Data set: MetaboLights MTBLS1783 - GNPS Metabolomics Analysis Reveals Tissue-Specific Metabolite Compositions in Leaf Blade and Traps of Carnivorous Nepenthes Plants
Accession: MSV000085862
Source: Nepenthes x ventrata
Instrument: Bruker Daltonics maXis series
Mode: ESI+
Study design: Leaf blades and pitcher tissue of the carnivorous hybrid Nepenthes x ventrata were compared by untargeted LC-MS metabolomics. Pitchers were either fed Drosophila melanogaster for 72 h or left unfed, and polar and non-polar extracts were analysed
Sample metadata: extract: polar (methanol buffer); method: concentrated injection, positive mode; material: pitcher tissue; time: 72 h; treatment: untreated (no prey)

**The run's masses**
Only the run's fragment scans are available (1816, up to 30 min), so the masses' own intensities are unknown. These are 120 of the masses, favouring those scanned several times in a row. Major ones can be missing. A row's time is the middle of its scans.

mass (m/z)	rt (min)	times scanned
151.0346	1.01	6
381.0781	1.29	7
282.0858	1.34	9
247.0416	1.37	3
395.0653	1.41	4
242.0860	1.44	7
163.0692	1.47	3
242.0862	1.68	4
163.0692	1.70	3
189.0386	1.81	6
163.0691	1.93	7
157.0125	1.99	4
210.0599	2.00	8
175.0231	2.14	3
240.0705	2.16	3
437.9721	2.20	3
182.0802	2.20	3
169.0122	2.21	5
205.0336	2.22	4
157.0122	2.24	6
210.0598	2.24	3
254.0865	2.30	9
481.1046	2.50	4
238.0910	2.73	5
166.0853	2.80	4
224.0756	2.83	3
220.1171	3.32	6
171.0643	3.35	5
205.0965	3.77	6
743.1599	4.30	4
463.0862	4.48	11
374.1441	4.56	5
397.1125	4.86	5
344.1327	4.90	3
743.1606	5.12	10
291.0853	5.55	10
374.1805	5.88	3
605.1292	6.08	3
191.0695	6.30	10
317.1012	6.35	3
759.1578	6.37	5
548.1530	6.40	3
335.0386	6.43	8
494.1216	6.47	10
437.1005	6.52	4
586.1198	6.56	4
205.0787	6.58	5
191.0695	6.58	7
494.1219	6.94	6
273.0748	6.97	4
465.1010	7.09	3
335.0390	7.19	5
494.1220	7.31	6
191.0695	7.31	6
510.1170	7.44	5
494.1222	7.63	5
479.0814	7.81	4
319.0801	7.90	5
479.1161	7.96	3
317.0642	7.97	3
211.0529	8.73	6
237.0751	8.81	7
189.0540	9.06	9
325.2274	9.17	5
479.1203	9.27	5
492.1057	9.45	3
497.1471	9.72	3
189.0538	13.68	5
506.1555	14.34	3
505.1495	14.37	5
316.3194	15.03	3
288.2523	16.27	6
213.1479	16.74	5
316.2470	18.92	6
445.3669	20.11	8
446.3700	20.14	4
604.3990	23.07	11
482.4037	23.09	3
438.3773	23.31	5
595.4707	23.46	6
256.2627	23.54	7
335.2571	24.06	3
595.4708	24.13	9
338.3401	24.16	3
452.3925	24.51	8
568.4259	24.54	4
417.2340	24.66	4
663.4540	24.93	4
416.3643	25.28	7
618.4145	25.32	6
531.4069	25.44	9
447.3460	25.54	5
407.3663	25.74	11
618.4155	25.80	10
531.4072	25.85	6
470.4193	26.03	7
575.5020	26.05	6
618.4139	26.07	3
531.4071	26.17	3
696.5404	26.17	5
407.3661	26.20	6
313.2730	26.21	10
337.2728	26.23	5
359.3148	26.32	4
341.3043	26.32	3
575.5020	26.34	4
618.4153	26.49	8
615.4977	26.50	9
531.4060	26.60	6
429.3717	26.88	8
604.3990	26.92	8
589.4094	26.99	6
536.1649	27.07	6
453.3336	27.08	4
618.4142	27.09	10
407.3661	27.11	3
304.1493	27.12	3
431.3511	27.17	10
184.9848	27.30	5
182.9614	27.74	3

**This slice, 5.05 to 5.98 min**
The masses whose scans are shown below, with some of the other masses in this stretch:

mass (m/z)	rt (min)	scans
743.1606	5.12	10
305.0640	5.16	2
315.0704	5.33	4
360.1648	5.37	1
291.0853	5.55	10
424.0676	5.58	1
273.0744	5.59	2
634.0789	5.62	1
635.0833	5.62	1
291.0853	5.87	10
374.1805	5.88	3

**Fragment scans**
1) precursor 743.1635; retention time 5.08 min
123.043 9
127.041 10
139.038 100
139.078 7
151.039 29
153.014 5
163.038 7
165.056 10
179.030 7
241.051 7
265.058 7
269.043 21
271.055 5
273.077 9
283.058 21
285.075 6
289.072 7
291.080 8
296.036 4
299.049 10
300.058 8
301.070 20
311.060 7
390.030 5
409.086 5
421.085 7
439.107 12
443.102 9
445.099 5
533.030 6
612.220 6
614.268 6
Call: Ion formula probably C35H35O16S+. A better scan would help confirm this.

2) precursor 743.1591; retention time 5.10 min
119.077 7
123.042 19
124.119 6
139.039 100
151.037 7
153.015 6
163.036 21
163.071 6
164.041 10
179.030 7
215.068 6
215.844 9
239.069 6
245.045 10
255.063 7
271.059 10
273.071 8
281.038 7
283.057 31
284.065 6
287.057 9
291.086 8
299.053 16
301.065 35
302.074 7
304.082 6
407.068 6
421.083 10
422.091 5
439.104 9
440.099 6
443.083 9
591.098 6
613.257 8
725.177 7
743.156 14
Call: Ion formula probably C35H35O16S+. A better scan would help confirm this.

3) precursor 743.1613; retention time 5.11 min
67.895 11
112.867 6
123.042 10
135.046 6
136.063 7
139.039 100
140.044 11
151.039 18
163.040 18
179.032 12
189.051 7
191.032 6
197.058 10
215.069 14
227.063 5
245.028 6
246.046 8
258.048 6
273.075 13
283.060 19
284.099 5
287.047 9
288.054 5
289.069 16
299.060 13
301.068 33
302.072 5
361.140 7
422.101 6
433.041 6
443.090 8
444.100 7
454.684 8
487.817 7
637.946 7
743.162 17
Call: Ion formula probably C35H35O16S+. A better scan would help confirm this.

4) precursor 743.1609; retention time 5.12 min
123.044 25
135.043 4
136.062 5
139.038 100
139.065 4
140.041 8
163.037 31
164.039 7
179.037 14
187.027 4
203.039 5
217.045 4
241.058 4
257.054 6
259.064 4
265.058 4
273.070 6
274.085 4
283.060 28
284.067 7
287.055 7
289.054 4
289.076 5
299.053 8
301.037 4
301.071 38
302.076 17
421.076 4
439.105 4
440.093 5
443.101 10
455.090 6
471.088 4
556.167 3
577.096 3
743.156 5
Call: Ion formula probably C35H35O16S+. A better scan would help confirm this.

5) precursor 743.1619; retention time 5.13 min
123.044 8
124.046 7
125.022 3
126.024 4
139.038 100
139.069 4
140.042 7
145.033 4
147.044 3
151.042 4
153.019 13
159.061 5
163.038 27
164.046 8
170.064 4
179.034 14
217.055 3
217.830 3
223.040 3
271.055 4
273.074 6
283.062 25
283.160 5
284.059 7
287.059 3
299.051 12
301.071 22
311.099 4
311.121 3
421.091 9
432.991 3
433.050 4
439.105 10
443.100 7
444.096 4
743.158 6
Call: Ion formula probably C35H35O16S+. A better scan would help confirm this.

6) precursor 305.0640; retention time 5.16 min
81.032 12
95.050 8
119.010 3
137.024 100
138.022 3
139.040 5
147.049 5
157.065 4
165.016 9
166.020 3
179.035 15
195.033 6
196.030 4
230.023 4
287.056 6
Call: Composition C15H13O7+; not identified further. A better scan would help confirm this.

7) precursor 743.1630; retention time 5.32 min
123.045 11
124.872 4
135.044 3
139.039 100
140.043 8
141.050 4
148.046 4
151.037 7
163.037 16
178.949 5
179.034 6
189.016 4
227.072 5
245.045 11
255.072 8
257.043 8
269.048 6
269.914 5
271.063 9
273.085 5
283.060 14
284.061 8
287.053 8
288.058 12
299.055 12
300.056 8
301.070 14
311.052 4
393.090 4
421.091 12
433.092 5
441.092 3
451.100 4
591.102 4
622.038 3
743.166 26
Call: Ion formula probably C35H35O16S+. A better scan would help confirm this.

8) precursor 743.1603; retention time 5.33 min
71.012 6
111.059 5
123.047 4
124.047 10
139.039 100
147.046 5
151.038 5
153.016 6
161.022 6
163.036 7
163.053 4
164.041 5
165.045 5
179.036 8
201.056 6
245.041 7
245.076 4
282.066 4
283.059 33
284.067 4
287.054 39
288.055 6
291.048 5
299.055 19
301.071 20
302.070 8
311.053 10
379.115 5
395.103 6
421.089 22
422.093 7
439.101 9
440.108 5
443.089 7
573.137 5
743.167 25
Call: Ion formula probably C35H35O16S+. A better scan would help confirm this.

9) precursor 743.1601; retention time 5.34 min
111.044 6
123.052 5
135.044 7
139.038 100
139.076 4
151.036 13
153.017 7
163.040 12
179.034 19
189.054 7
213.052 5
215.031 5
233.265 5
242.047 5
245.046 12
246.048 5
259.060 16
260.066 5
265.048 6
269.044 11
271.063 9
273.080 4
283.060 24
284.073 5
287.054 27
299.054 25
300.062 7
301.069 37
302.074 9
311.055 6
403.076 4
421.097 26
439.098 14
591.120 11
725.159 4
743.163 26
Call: Ion formula probably C35H35O16S+. A better scan would help confirm this.

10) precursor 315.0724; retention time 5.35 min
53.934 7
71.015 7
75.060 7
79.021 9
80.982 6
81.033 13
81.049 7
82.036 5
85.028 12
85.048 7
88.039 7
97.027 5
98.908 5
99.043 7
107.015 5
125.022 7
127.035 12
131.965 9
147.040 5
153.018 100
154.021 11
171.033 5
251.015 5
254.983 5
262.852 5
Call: By mass alone: 88.039 C3H6NO2+, 85.028 C4H5O2+, 81.033 C5H5O+.

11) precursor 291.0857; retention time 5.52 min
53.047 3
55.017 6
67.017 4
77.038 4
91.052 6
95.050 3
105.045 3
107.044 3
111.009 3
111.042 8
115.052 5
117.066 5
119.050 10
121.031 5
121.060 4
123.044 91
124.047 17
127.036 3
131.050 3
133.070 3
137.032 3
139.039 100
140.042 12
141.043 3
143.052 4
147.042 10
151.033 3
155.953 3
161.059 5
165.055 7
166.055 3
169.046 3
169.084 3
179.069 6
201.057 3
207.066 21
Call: Peaks explained: 139.039 C7H7O3+, 123.044 C7H7O2+. Likely epicatechin, Oc1cc(O)c2c(c1)OC(c1ccc(O)c(O)c1)C(O)C2 (C15H14O6, [M+H]+). Class: Flavonoids.
Structure candidates for C15H14O6 [M+H]+, most likely first: 0.80 epicatechin, Oc1cc(O)c2c(c1)OC(c1ccc(O)c(O)c1)C(O)C2; 0.20 none of these

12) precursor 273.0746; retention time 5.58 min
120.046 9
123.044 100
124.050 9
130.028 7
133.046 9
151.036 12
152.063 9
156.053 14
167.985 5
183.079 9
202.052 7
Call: Fragments: 183.079 C13H11O+, 123.044 C7H7O2+. Ion formula probably C15H13O5+.
Structure candidates, most likely first: 0.12 3-Hydroxyphloretin, O=C(CCc1ccc(O)c(O)c1)c1c(O)cc(O)cc1O as [M+H-H2O]+; 0.04 4-[carboxy-(4-hydroxyphenyl)methyl]benzoic acid, O=C(O)c1ccc(C(C(=O)O)c2ccc(O)cc2)cc1 as [M+H]+; 0.84 none of these

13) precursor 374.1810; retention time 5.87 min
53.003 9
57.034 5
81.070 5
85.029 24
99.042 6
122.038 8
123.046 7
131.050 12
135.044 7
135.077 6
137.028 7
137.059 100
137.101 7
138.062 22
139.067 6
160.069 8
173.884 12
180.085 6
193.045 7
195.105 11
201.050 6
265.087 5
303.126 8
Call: Tentatively Zingerone I(2)-glucopyranoside, COc1cc(CCC(C)=O)ccc1OC1OC(CO)C(O)C(O)C1O or a related isomer (C17H24O8, [M+NH4]+). Class: Organooxygen compounds. A better scan would help confirm this.

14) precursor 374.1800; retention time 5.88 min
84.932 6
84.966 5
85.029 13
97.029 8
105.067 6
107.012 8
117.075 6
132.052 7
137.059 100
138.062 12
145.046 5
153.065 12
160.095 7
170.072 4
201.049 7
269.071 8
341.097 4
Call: Assigned product ions: 137.059 C8H9O2+, 85.029 C4H5O2+. Ion formula probably C17H28NO8+.
Structure candidates for C17H24O8 [M+NH4]+, most likely first: 0.16 Zingerone I(2)-glucopyranoside, COc1cc(CCC(C)=O)ccc1OC1OC(CO)C(O)C(O)C1O; 0.84 none of these

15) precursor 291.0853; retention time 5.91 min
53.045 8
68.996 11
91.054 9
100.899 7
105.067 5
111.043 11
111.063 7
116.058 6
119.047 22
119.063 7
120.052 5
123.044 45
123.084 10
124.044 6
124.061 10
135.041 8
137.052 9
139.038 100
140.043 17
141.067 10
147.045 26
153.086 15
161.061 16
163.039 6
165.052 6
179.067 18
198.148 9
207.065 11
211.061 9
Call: Fragments: 207.065 C11H11O4+, 123.044 C7H7O2+, 111.043 C6H7O2+. Tentatively epicatechin, Oc1cc(O)c2c(c1)OC(c1ccc(O)c(O)c1)C(O)C2 (C15H14O6, [M+H]+).

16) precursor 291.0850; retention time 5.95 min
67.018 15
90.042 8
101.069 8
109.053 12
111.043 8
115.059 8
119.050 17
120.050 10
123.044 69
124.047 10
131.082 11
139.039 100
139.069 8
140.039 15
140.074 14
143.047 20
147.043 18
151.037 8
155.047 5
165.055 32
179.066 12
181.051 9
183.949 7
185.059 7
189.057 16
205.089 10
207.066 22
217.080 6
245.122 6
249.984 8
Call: Tentatively epicatechin, Oc1cc(O)c2c(c1)OC(c1ccc(O)c(O)c1)C(O)C2 (C15H14O6, [M+H]+). A better scan would help confirm this.
Structure candidates for C15H14O6 [M+H]+, most likely first: 0.54 epicatechin, Oc1cc(O)c2c(c1)OC(c1ccc(O)c(O)c1)C(O)C2; 0.03 2-(2,3-dihydroxyphenyl)-3,4-dihydro-2H-chromene-3,5,7-triol, Oc1cc(O)c2c(c1)OC(c1cccc(O)c1O)C(O)C2; 0.43 none of these

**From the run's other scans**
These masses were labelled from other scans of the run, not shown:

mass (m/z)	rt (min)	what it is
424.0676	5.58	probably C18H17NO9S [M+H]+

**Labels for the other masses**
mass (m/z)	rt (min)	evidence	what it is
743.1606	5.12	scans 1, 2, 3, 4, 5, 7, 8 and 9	tentatively C35H35O16S+
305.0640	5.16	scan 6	probably C15H13O7+
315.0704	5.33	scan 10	not assigned
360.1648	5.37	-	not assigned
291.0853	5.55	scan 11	likely epicatechin, C15H14O6 [M+H]+
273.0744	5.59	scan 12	tentatively C15H13O5+
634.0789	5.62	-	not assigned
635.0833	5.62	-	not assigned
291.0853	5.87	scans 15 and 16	tentatively epicatechin, C15H14O6 [M+H]+
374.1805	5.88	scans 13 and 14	tentatively Zingerone I(2)-glucopyranoside or an isomer, C17H24O8 [M+NH4]+